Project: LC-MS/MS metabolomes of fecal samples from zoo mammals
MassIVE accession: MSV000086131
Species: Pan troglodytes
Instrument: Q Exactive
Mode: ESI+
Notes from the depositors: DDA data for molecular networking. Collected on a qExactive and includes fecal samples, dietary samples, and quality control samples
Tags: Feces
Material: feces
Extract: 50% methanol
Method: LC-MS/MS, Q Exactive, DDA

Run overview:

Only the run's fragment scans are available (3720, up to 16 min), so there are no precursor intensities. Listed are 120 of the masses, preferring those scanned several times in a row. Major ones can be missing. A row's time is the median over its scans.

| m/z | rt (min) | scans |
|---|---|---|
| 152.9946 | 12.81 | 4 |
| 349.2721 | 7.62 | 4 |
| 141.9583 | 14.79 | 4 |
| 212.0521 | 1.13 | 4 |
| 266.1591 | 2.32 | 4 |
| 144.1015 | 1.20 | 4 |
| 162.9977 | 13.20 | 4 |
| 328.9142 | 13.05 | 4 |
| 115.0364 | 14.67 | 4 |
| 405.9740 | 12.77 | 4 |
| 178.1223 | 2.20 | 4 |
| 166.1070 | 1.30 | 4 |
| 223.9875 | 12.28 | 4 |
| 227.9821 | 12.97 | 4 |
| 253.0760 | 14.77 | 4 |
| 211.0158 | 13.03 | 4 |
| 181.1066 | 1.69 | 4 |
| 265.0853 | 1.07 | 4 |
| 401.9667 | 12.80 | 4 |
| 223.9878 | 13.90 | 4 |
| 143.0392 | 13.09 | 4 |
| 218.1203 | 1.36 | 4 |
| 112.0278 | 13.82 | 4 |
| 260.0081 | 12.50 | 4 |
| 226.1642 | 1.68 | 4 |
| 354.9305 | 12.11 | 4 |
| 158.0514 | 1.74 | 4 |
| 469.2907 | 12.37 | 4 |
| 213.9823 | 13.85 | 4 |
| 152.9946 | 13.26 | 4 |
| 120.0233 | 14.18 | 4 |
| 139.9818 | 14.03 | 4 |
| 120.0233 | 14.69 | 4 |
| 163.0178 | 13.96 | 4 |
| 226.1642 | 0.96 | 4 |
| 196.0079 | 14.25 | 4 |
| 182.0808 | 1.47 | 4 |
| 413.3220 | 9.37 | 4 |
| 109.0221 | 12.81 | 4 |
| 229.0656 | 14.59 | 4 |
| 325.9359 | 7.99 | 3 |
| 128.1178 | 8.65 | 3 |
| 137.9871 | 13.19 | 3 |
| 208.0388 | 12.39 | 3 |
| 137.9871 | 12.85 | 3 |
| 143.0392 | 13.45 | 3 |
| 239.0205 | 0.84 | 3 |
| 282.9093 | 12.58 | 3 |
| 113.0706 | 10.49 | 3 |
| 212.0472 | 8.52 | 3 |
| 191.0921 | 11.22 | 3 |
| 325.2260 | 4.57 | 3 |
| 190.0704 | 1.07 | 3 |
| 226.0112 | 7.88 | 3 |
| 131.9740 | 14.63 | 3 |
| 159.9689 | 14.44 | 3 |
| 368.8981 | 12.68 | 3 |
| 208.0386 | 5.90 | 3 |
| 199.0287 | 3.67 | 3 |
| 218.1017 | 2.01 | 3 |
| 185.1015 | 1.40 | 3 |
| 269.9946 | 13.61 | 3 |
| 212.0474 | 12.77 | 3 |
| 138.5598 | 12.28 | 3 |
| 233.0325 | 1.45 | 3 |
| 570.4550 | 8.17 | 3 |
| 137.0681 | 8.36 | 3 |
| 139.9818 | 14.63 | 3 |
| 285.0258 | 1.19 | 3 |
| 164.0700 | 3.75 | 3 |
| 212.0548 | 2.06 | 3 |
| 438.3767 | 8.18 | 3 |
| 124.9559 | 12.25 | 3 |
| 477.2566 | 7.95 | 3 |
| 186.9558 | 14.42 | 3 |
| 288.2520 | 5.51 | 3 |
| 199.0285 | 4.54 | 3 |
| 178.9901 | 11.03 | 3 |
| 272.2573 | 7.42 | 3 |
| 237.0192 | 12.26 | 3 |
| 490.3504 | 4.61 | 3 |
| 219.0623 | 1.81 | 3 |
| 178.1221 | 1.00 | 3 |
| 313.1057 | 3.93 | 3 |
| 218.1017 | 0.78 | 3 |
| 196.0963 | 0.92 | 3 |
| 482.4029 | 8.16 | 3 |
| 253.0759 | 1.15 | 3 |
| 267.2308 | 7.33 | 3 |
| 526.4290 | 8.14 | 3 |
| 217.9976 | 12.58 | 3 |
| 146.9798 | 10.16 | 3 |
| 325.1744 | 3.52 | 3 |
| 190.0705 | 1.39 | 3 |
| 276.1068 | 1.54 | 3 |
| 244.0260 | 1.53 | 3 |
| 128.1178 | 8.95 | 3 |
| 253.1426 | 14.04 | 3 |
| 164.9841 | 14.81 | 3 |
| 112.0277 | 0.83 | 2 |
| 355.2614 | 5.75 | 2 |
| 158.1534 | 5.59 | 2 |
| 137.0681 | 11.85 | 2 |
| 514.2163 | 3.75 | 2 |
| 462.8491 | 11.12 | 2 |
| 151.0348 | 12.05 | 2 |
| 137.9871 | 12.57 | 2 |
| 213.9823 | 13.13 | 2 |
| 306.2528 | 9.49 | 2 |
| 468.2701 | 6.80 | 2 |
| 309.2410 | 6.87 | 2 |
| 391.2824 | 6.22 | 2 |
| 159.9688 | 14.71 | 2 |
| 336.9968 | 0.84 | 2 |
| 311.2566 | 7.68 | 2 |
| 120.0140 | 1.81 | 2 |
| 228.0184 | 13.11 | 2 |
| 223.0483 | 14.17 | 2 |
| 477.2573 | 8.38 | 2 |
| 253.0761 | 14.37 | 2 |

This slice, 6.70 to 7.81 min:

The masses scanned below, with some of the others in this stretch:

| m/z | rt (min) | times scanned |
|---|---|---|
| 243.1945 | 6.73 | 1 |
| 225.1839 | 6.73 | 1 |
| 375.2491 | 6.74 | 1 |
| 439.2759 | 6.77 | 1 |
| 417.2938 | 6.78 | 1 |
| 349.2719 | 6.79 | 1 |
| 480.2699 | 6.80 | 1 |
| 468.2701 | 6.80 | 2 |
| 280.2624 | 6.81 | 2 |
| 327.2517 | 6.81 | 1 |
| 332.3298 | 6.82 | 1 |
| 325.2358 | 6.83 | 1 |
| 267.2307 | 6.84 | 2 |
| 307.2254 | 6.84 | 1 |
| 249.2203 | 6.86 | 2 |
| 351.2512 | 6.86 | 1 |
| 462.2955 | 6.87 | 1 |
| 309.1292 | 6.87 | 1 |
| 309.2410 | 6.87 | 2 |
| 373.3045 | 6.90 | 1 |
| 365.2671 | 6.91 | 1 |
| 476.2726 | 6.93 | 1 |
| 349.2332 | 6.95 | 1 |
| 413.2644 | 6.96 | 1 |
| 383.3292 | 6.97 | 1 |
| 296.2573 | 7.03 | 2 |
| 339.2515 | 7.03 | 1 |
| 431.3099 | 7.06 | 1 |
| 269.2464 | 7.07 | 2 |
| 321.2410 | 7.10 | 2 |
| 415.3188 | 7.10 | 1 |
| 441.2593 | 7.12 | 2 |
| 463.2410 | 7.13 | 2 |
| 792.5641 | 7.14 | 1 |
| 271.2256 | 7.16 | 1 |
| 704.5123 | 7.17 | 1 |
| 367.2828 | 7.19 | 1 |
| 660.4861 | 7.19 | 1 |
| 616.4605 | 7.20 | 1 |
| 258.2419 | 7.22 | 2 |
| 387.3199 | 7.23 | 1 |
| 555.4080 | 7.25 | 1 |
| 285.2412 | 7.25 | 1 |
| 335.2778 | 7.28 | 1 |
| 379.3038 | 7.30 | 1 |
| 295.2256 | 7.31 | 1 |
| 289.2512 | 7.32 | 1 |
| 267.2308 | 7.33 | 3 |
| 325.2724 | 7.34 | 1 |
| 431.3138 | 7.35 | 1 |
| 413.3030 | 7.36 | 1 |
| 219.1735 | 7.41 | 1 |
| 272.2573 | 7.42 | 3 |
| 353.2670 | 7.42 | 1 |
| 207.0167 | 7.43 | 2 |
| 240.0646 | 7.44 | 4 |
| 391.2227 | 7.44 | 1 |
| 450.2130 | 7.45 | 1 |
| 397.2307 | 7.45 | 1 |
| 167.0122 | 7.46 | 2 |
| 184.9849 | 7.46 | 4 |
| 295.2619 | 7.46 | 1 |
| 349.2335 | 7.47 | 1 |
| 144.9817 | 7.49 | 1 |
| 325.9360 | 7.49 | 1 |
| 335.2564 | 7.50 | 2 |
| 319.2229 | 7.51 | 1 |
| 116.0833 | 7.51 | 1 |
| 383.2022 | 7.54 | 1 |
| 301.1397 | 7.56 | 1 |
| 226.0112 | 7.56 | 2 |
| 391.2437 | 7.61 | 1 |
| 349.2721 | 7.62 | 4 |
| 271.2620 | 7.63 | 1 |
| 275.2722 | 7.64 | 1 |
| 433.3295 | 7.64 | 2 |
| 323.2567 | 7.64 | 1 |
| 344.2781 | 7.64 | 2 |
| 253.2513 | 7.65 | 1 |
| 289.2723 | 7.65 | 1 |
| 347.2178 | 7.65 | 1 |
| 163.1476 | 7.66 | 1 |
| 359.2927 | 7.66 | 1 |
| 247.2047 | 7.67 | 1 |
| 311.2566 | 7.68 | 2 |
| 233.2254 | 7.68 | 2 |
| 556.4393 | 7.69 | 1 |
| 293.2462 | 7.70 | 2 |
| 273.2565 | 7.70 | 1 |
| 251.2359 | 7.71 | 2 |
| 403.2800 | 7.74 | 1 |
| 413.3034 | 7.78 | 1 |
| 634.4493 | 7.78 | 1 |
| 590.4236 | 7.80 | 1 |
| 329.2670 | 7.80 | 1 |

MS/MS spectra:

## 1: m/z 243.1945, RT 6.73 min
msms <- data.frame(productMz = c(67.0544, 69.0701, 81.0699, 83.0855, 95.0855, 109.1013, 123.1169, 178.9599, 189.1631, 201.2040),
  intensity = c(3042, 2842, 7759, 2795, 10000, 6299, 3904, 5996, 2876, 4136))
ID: Likely formula C14H26O3 ([M+H]+, ion C14H27O3+). Estimated probability 0.88.
Ranked candidates for C14H26O3 [M+H]+: 13-keto myristic acid, CC(=O)CCCCCCCCCCCC(=O)O, p=0.10; not listed, p=0.90
Assigned peaks: 189.1631: C14H21+; 123.1169: C9H15+; 109.1013: C8H13+; 95.0855: C7H11+; 83.0855: C6H11+; 81.0699: C6H9+; 69.0701: C5H9+; 67.0544: C5H7+

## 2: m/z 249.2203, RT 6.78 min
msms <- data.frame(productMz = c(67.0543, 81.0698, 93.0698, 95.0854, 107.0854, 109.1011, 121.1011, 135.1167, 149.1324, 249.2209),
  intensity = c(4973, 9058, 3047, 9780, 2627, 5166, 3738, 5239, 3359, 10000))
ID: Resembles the [M+H-H2O]+ spectrum of FA 16:1 (m/z 237.2213); the precursor differs by +C. That gives C17H29O+.
Assigned peaks: 249.2209: C17H29O+ (precursor); 149.1324: C11H17+; 135.1167: C10H15+; 121.1011: C9H13+; 109.1011: C8H13+; 107.0854: C8H11+; 95.0854: C7H11+; 93.0698: C7H9+; 81.0698: C6H9+; 67.0543: C5H7+

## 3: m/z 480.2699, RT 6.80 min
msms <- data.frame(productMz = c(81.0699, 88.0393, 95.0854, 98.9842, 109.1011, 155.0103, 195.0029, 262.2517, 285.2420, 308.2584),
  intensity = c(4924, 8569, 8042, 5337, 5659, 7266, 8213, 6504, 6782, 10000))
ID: Tentative composition C22H43NO8P+. Estimated probability 0.68.
Assigned peaks: 308.2584: C19H34NO2+; 285.2420: C17H33O3+; 262.2517: C18H32N+; 155.0103: C3H8O5P+; 109.1011: C8H13+; 98.9842: H4O4P+; 95.0854: C7H11+; 88.0393: C3H6NO2+; 81.0699: C6H9+

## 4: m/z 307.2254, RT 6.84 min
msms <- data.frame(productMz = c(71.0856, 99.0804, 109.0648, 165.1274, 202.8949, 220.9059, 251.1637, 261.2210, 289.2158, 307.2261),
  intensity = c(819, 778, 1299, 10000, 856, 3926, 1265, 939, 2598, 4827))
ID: The ion is C19H31O3+. Estimated probability 0.99.
Assigned peaks: 307.2261: C19H31O3+ (precursor); 289.2158: C19H29O2+; 261.2210: C18H29O+; 251.1637: C15H23O3+; 165.1274: C11H17O+; 109.0648: C7H9O+; 99.0804: C6H11O+; 71.0856: C5H11+

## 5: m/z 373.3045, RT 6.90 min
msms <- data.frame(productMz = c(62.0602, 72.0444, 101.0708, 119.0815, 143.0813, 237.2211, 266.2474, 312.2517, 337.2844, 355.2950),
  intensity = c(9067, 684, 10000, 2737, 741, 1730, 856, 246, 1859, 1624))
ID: Likely formula C20H40N2O4 ([M+H]+, ion C20H41N2O4+). Estimated probability 0.99. Class: Carboxylic acids and derivatives.
Ranked candidates for C20H40N2O4 [M+H]+: CCCCCCCCCCCCCC(O)CC(=O)NCC(=O)NCCO (in silico), p=0.20; not listed, p=0.80
Assigned peaks: 355.2950: C20H39N2O3+; 337.2844: C20H37N2O2+; 266.2474: C17H32NO+; 237.2211: C16H29O+; 143.0813: C6H11N2O2+; 119.0815: C4H11N2O2+; 101.0708: C4H9N2O+; 72.0444: C3H6NO+; 62.0602: C2H8NO+

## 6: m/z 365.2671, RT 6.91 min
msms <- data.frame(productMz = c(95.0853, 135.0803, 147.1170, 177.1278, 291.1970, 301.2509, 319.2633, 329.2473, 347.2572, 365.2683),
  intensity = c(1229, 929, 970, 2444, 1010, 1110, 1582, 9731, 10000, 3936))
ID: The ion is C22H37O4+. Estimated probability 1.00.
Assigned peaks: 365.2683: C22H37O4+ (precursor); 347.2572: C22H35O3+; 329.2473: C22H33O2+; 319.2633: C21H35O2+; 177.1278: C12H17O+; 147.1170: C11H15+; 135.0803: C9H11O+; 95.0853: C7H11+

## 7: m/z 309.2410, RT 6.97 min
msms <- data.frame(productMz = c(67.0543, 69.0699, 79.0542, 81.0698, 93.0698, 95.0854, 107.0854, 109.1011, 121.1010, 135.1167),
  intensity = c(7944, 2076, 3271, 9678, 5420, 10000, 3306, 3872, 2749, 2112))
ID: The ion is C19H33O3+. Estimated probability 1.00.
Assigned peaks: 135.1167: C10H15+; 121.1010: C9H13+; 109.1011: C8H13+; 107.0854: C8H11+; 95.0854: C7H11+; 93.0698: C7H9+; 81.0698: C6H9+; 79.0542: C6H7+; 69.0699: C5H9+; 67.0543: C5H7+

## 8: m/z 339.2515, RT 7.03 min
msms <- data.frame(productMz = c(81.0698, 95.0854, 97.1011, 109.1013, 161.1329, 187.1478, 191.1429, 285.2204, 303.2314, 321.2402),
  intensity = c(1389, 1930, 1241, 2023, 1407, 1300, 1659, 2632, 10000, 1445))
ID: The ion is C20H35O4+. Estimated probability 1.00.
Assigned peaks: 303.2314: C20H31O2+; 285.2204: C20H29O+; 191.1429: C13H19O+; 161.1329: C12H17+; 109.1013: C8H13+; 97.1011: C7H13+; 95.0854: C7H11+; 81.0698: C6H9+

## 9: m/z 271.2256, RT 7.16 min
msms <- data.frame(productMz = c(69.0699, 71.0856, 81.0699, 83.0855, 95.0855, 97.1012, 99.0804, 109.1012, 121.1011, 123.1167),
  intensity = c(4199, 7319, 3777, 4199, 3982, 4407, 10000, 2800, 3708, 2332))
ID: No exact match. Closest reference: FA 18:1;O2 ([M+H-H2O]+ 297.2424), shifted by -26.0157 (-C2H2). Ion formula C16H31O3+. The scaffold is a hypothesis.
Assigned peaks: 123.1167: C9H15+; 121.1011: C9H13+; 109.1012: C8H13+; 99.0804: C6H11O+; 97.1012: C7H13+; 95.0855: C7H11+; 83.0855: C6H11+; 81.0699: C6H9+; 71.0856: C5H11+; 69.0699: C5H9+

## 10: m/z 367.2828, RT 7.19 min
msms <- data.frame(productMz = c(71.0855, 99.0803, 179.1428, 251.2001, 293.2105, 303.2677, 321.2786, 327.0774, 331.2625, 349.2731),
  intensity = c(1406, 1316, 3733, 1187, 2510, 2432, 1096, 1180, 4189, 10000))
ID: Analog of FA 18:2;O; mass difference +70.0419, +C4H6O. Formula C22H38O4, [M+H]+. The link is tentative.
Assigned peaks: 349.2731: C22H37O3+; 331.2625: C22H35O2+; 321.2786: C21H37O2+; 303.2677: C21H35O+; 293.2105: C18H29O3+; 251.2001: C16H27O2+; 179.1428: C12H19O+; 99.0803: C6H11O+

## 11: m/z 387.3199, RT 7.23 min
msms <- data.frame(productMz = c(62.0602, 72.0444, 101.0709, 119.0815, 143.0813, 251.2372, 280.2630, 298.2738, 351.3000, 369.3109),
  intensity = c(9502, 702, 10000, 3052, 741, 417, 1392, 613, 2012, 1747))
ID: Likely formula C21H42N2O4 ([M+H]+, ion C21H43N2O4+). Estimated probability 1.00.
Assigned peaks: 369.3109: C21H41N2O3+; 351.3000: C21H39N2O2+; 298.2738: C18H36NO2+; 280.2630: C18H34NO+; 251.2372: C17H31O+; 143.0813: C6H11N2O2+; 119.0815: C4H11N2O2+; 101.0709: C4H9N2O+; 72.0444: C3H6NO+; 62.0602: C2H8NO+

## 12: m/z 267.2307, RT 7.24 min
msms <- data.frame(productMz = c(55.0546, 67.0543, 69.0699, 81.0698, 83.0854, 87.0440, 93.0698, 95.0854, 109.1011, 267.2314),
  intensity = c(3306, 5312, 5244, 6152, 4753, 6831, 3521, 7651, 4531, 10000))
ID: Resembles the [M+H-H2O]+ spectrum of FA 18:1 (m/z 265.2526); the precursor differs by +O -CH2. Ion formula C17H31O2+. The scaffold is a hypothesis.
Assigned peaks: 267.2314: C17H31O2+ (precursor); 109.1011: C8H13+; 95.0854: C7H11+; 93.0698: C7H9+; 87.0440: C4H7O2+; 83.0854: C6H11+; 81.0698: C6H9+; 69.0699: C5H9+; 67.0543: C5H7+; 55.0546: C4H7+

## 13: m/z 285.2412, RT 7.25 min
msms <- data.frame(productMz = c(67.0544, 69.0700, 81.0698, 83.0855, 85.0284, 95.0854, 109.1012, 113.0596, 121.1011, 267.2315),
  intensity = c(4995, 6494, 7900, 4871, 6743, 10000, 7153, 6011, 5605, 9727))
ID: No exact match. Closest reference: FA 18:1 ([M+H]+ 283.2632), shifted by +1.9793 (+O -CH2). Likely C17H32O3, observed as [M+H]+. The scaffold is a hypothesis.
Assigned peaks: 267.2315: C17H31O2+; 121.1011: C9H13+; 113.0596: C6H9O2+; 109.1012: C8H13+; 95.0854: C7H11+; 83.0855: C6H11+; 81.0698: C6H9+; 69.0700: C5H9+; 67.0544: C5H7+

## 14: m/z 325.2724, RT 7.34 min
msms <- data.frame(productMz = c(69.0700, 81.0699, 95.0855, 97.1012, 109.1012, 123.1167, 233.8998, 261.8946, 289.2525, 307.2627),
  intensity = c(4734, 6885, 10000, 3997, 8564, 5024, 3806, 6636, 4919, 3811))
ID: Formula only (level 4): ion C20H37O3+; adduct uncertain.
Assigned peaks: 307.2627: C20H35O2+; 289.2525: C20H33O+; 123.1167: C9H15+; 109.1012: C8H13+; 97.1012: C7H13+; 95.0855: C7H11+; 81.0699: C6H9+; 69.0700: C5H9+

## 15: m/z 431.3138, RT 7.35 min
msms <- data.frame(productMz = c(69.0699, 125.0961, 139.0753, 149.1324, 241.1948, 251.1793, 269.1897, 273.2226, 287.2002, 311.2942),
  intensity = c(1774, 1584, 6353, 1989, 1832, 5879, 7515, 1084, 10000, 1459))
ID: Level 3: C27H42O4 | [M+H]+ | Ruscogenin or isomer | C1C2=CCC3C4CC5OC6(CCC(C)CO6)C(C)C5C4(C)CCC3C2(C)C(O)CC1O.
Assigned peaks: 287.2002: C19H27O2+; 269.1897: C19H25O+; 241.1948: C18H25+; 149.1324: C11H17+; 139.0753: C8H11O2+; 69.0699: C5H9+

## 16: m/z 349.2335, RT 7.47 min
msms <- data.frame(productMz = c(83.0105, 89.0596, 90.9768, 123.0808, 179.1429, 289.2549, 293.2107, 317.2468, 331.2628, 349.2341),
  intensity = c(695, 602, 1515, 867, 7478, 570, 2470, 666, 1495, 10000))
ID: Tentative composition C19H34NaO4+. This ion alone may not settle the call. Estimated probability 0.73.
Assigned peaks: 349.2341: C19H34NaO4+ (precursor); 293.2107: C18H29O3+; 179.1429: C12H19O+; 123.0808: C8H11O+; 83.0105: C2H4NaO2+

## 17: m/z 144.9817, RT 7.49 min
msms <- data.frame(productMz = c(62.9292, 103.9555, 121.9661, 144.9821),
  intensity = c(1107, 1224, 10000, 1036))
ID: Likely inorganic or metal-containing ion. Estimated probability 0.80.

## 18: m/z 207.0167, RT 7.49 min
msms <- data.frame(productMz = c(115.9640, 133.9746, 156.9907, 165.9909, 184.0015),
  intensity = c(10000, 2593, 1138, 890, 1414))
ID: Likely inorganic or metal-containing ion. Estimated probability 0.80.

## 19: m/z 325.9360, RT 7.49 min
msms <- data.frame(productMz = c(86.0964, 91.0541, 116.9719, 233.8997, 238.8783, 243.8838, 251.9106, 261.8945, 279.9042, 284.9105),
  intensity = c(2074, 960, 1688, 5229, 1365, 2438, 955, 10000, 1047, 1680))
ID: Likely inorganic or metal-containing ion. Estimated probability 0.80.

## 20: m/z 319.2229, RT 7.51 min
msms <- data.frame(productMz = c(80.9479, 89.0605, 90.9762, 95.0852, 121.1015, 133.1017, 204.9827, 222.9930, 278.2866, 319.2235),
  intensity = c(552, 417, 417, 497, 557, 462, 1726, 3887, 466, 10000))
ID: The ion is C18H32NaO3+. This ion alone may not settle the call.

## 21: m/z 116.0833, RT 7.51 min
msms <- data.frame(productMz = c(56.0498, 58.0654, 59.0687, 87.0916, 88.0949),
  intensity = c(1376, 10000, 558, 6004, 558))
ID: By mass alone: 58.0654 C3H8N+, 56.0498 C3H6N+. No formula scored well. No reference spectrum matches.

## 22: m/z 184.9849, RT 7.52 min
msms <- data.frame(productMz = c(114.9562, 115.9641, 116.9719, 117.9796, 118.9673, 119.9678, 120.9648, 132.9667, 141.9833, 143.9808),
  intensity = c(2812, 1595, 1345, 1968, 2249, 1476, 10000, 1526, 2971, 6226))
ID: Likely inorganic or metal-containing ion. Estimated probability 0.80.

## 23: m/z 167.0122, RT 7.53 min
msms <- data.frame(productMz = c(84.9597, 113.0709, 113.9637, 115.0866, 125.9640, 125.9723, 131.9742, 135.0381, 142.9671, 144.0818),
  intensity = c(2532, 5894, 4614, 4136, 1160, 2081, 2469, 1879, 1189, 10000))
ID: Likely inorganic or metal-containing ion. This scan alone may not settle the call. Estimated probability 0.78.

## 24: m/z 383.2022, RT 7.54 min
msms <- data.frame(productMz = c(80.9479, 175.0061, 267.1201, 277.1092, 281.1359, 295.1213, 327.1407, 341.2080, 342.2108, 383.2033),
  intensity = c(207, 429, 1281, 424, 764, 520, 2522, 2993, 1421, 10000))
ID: The ion is C18H32NaO7+.

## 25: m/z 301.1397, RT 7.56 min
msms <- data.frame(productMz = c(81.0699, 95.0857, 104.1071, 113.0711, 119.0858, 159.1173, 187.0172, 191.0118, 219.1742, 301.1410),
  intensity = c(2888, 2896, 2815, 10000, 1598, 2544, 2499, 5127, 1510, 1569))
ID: Tentative composition C16H22NaO4+.

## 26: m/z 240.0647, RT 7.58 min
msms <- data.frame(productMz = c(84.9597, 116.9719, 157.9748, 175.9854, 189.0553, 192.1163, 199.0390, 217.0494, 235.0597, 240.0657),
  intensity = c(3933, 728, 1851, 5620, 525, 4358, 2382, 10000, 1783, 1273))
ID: Probably not a sample metabolite as such: calcium adduct ion, CaC8H14N3O3+. This scan alone may not settle the call. Estimated probability 0.82.

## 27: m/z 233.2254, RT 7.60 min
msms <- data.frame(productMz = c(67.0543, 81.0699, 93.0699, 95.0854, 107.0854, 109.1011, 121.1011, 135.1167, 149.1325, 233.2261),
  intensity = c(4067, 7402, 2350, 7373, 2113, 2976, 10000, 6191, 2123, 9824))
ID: The ion is C17H29+. Estimated probability 1.00.
Assigned peaks: 233.2261: C17H29+ (precursor); 149.1325: C11H17+; 135.1167: C10H15+; 121.1011: C9H13+; 109.1011: C8H13+; 107.0854: C8H11+; 95.0854: C7H11+; 93.0699: C7H9+; 81.0699: C6H9+; 67.0543: C5H7+

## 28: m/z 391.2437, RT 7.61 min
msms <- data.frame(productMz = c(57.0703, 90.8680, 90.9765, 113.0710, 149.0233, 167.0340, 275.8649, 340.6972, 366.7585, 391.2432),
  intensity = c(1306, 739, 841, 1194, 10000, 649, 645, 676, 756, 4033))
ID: Likely formula C21H36O5 ([M+Na]+, ion C21H36NaO5+). This scan alone may not settle the call. Estimated probability 0.91.
Ranked candidates for C21H36O5 [M+Na]+: [(2R,4R)-2-acetyloxy-1-hydroxyheptadec-16-yn-4-yl] acetate, C#CCCCCCCCCCCCC(CC(CO)OC(C)=O)OC(C)=O, p=0.08; 1,2r-diacetoxy-4r-hydroxy-n-heptadeca-16-yne, C#CCCCCCCCCCCCC(O)CC(COC(C)=O)OC(C)=O, p=0.05; not listed, p=0.87
Assigned peaks: 391.2432: C21H36NaO5+ (precursor); 167.0340: C8H7O4+; 149.0233: C8H5O3+; 57.0703: C4H9+

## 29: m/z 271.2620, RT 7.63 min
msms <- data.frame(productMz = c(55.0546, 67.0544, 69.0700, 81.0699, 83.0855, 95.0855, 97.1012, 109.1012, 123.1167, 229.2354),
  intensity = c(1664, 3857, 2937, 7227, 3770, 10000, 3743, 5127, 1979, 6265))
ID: Likely formula C17H34O2 ([M+H]+, ion C17H35O2+). Estimated probability 0.80.
Assigned peaks: 123.1167: C9H15+; 109.1012: C8H13+; 97.1012: C7H13+; 95.0855: C7H11+; 83.0855: C6H11+; 81.0699: C6H9+; 69.0700: C5H9+; 67.0544: C5H7+; 55.0546: C4H7+

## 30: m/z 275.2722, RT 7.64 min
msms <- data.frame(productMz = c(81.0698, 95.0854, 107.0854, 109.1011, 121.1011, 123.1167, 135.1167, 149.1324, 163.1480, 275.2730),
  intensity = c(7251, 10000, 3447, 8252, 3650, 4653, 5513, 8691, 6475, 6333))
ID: The ion is C20H35+. Estimated probability 1.00.
Assigned peaks: 275.2730: C20H35+ (precursor); 163.1480: C12H19+; 149.1324: C11H17+; 135.1167: C10H15+; 123.1167: C9H15+; 121.1011: C9H13+; 109.1011: C8H13+; 107.0854: C8H11+; 95.0854: C7H11+; 81.0698: C6H9+

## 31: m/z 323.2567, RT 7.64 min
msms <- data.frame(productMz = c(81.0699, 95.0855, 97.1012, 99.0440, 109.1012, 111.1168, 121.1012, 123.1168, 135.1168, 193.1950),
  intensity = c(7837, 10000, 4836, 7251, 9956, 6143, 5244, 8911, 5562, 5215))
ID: The ion is C20H35O3+. Estimated probability 1.00.
Assigned peaks: 193.1950: C14H25+; 135.1168: C10H15+; 123.1168: C9H15+; 121.1012: C9H13+; 111.1168: C8H15+; 109.1012: C8H13+; 99.0440: C5H7O2+; 97.1012: C7H13+; 95.0855: C7H11+; 81.0699: C6H9+

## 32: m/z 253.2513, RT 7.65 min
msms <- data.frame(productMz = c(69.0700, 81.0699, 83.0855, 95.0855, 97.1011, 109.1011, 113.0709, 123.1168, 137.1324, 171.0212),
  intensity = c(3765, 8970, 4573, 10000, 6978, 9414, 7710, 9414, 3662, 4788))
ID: Tentatively the lipid FOH 17:2 (C17H32O, [M+H]+). Estimated probability 0.56.
Assigned peaks: 137.1324: C10H17+; 123.1168: C9H15+; 109.1011: C8H13+; 97.1011: C7H13+; 95.0855: C7H11+; 83.0855: C6H11+; 81.0699: C6H9+; 69.0700: C5H9+

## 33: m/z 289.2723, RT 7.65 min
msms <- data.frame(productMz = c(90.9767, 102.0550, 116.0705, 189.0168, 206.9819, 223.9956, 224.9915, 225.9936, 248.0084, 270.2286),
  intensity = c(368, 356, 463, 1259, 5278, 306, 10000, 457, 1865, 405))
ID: The ion is C17H37O3+. This ion alone may not settle the call. Much of the strong signal is not assigned to this ion.

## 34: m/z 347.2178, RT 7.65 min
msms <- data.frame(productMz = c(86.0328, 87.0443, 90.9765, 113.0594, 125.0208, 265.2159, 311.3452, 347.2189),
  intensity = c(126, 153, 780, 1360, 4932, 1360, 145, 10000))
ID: Tentative composition C19H32NaO4+. This ion alone may not settle the call. Estimated probability 0.85.
Assigned peaks: 347.2189: C19H32NaO4+ (precursor); 265.2159: C17H29O2+; 125.0208: C4H6NaO3+; 113.0594: C6H9O2+

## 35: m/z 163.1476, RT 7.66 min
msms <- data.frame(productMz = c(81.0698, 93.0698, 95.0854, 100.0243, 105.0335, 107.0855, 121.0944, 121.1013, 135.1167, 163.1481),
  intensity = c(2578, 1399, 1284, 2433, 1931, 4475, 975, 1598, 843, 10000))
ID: The ion is C12H19+. Estimated probability 0.99.
Assigned peaks: 163.1481: C12H19+ (precursor); 135.1167: C10H15+; 121.1013: C9H13+; 107.0855: C8H11+; 95.0854: C7H11+; 93.0698: C7H9+; 81.0698: C6H9+

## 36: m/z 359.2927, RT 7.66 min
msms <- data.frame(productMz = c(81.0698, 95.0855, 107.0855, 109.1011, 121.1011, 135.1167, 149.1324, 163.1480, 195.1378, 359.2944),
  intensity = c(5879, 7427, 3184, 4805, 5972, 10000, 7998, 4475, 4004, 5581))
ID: C24H40O3, seen as [M+H-H2O]+. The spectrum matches Lithocholic acid, CC(CCC(=O)O)C1CCC2C3CCC4CC(O)CCC4(C)C3CCC12C (MSI level 2).
Assigned peaks: 359.2944: C24H39O2+ (precursor); 195.1378: C12H19O2+; 163.1480: C12H19+; 149.1324: C11H17+; 135.1167: C10H15+; 121.1011: C9H13+; 109.1011: C8H13+; 107.0855: C8H11+; 95.0855: C7H11+; 81.0698: C6H9+

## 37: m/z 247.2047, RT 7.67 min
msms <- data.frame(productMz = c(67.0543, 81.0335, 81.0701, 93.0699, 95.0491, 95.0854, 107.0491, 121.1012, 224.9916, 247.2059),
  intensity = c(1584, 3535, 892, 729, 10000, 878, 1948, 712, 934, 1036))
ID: The ion is C17H27O+. Estimated probability 0.99.
Ranked candidates for C17H26O [M+H]+: Isoavocadienofuran, C=CCCCCCCCCC=CCc1ccco1, p=0.34; not listed, p=0.66
Assigned peaks: 247.2059: C17H27O+ (precursor); 121.1012: C9H13+; 107.0491: C7H7O+; 95.0854: C7H11+; 95.0491: C6H7O+; 93.0699: C7H9+; 81.0701: C6H9+; 81.0335: C5H5O+; 67.0543: C5H7+

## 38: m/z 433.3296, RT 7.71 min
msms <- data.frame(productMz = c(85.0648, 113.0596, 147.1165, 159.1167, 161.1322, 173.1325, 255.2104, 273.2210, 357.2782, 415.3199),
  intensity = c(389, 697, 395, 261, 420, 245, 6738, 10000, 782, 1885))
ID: The ion is C27H45O4+. Estimated probability 1.00.
Assigned peaks: 415.3199: C27H43O3+; 357.2782: C24H37O2+; 273.2210: C19H29O+; 255.2104: C19H27+; 161.1322: C12H17+; 113.0596: C6H9O2+

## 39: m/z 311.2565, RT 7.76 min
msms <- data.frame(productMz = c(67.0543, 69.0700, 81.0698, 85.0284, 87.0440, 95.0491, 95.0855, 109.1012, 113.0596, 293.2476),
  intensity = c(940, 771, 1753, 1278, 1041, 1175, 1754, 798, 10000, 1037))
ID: The ion is C19H35O3+. Estimated probability 1.00.
Assigned peaks: 293.2476: C19H33O2+; 113.0596: C6H9O2+; 109.1012: C8H13+; 95.0855: C7H11+; 95.0491: C6H7O+; 87.0440: C4H7O2+; 85.0284: C4H5O2+; 81.0698: C6H9+; 69.0700: C5H9+; 67.0543: C5H7+

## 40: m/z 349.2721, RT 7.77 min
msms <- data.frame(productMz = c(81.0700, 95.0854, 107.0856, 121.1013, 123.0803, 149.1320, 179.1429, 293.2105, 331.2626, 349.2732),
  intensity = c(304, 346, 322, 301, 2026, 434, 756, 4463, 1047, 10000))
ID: The ion is C22H37O3+. Estimated probability 0.99.
Assigned peaks: 349.2732: C22H37O3+ (precursor); 331.2626: C22H35O2+; 293.2105: C18H29O3+; 179.1429: C12H19O+; 149.1320: C11H17+; 123.0803: C8H11O+; 121.1013: C9H13+; 107.0856: C8H11+; 95.0854: C7H11+; 81.0700: C6H9+

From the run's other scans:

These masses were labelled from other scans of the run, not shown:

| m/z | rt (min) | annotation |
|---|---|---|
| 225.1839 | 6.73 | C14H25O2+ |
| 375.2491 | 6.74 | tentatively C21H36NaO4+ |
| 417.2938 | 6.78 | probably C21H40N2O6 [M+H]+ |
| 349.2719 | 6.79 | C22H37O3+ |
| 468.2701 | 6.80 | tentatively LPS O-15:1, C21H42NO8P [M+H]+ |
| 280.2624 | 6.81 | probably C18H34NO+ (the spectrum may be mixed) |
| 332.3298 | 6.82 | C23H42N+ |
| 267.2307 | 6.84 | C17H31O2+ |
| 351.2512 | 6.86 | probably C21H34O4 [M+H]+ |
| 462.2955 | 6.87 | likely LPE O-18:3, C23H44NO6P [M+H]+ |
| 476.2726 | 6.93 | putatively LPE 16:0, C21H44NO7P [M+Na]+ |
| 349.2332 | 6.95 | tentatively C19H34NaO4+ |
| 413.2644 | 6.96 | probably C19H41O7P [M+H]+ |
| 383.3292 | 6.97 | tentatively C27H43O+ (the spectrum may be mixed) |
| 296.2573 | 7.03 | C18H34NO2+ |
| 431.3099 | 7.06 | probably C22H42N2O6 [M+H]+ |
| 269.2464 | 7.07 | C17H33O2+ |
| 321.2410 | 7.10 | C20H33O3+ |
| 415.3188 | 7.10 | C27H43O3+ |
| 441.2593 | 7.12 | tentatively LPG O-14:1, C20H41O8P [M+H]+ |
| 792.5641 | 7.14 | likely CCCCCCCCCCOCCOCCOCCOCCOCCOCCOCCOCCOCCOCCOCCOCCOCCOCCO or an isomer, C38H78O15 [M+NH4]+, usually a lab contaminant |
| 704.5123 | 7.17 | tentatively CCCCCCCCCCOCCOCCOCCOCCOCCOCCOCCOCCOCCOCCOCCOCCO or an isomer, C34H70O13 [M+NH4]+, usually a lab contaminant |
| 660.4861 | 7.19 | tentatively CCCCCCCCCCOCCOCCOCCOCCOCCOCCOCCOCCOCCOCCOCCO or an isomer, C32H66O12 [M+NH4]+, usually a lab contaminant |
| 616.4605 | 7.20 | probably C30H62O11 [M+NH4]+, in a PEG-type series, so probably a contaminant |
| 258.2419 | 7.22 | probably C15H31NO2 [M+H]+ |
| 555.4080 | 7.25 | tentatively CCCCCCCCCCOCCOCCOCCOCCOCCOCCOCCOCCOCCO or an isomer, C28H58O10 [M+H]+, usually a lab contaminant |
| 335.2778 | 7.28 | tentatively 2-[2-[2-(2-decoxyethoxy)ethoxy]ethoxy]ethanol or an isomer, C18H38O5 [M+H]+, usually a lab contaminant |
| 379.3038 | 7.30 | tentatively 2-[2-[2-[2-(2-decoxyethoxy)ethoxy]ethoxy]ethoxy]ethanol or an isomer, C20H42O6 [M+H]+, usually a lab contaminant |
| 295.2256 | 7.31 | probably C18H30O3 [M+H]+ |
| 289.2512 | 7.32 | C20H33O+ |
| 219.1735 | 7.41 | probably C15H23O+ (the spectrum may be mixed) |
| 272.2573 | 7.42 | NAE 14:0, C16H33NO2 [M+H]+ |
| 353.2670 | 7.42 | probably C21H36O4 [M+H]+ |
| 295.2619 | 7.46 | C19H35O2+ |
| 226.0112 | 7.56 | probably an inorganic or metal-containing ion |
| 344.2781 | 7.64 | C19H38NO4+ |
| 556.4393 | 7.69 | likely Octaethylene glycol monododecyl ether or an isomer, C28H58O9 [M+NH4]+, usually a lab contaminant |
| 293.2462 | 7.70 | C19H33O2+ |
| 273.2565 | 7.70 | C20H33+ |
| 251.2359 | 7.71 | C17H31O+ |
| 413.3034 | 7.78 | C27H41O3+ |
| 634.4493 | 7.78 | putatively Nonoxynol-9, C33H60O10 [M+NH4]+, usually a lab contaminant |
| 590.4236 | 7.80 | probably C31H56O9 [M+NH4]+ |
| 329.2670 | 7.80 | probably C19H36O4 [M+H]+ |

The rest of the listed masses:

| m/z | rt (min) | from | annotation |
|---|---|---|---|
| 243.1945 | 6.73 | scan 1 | probably C14H26O3 [M+H]+ |
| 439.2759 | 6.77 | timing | probably [M+Na]+ of the molecule that gives 417.2938 (C21H40N2O6) |
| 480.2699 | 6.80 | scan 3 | tentatively C22H43NO8P+ |
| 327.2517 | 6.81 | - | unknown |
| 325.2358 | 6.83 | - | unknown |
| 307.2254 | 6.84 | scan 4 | C19H31O3+ |
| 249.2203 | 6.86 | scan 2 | C17H29O+ |
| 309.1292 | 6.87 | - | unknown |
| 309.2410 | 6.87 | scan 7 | C19H33O3+ |
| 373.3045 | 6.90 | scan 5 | probably C20H40N2O4 [M+H]+ |
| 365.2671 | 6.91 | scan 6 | C22H37O4+ |
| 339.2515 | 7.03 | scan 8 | C20H35O4+ |
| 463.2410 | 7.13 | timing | probably [M+Na]+ of the molecule that gives 441.2593 (tentatively LPG O-14:1) |
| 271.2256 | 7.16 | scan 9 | C16H31O3+ |
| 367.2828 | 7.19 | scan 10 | probably C22H38O4 [M+H]+ |
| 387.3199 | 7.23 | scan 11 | probably C21H42N2O4 [M+H]+ |
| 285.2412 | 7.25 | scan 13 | probably C17H32O3 [M+H]+ |
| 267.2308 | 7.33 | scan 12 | C17H31O2+ |
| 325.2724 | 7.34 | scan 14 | C20H37O3+ |
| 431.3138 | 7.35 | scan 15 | tentatively Ruscogenin or an isomer, C27H42O4 [M+H]+ |
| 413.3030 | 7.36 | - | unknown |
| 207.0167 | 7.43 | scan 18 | probably an inorganic or metal-containing ion |
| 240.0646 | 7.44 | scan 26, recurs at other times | probably a calcium adduct ion (perhaps background, or a peak's tail) |
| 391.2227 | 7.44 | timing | probably [M+K]+ of the molecule that gives 353.2670 (C21H36O4) |
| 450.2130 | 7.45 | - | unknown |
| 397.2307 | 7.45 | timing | probably [M+2Na-H]+ of the molecule that gives 353.2670 (C21H36O4) |
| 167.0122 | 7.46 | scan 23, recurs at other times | probably an inorganic or metal-containing ion (perhaps background, or a peak's tail) |
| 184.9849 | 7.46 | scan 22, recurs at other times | probably an inorganic or metal-containing ion (perhaps background, or a peak's tail) |
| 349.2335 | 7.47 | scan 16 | tentatively C19H34NaO4+ |
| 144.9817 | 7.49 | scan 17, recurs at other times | probably an inorganic or metal-containing ion (perhaps background, or a peak's tail) |
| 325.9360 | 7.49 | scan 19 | probably an inorganic or metal-containing ion |
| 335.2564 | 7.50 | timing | probably [M+H-H2O]+ of the molecule that gives 353.2670 (C21H36O4) |
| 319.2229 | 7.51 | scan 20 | probably C18H32NaO3+ |
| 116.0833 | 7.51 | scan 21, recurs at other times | unknown (perhaps background, or a peak's tail) |
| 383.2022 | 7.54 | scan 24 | probably C18H32NaO7+ |
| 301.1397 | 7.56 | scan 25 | tentatively C16H22NaO4+ |
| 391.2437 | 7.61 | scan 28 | probably C21H36O5 [M+Na]+ |
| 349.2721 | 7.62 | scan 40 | C22H37O3+ |
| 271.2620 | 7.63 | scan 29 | probably C17H34O2 [M+H]+ |
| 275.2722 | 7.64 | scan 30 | C20H35+ |
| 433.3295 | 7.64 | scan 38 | C27H45O4+ |
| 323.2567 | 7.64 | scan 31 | C20H35O3+ |
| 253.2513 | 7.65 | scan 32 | tentatively FOH 17:2, C17H32O [M+H]+ |
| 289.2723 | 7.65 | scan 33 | probably C17H37O3+ (the spectrum may be mixed) |
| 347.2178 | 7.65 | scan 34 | tentatively C19H32NaO4+ |
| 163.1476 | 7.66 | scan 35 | C12H19+ |
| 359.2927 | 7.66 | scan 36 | putatively Lithocholic acid, C24H40O3 [M+H-H2O]+ |
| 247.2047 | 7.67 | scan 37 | C17H27O+ |
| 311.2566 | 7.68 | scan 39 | C19H35O3+ |
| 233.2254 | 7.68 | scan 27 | C17H29+ |
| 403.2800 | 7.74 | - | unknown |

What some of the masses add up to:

- At 6.78 min, 2 masses probably come from one molecule, C21H40N2O6: 417.2938 [M+H]+ and 439.2759 [M+Na]+.
- At 7.12 min, 2 masses probably come from one molecule, tentatively LPG O-14:1 (C20H41O8P): 441.2593 [M+H]+ and 463.2410 [M+Na]+.
- At 7.42 min, 4 masses probably come from one molecule, C21H36O4: 353.2670 [M+H]+, 391.2227 [M+K]+, 335.2564 [M+H-H2O]+ and 397.2307 [M+2Na-H]+.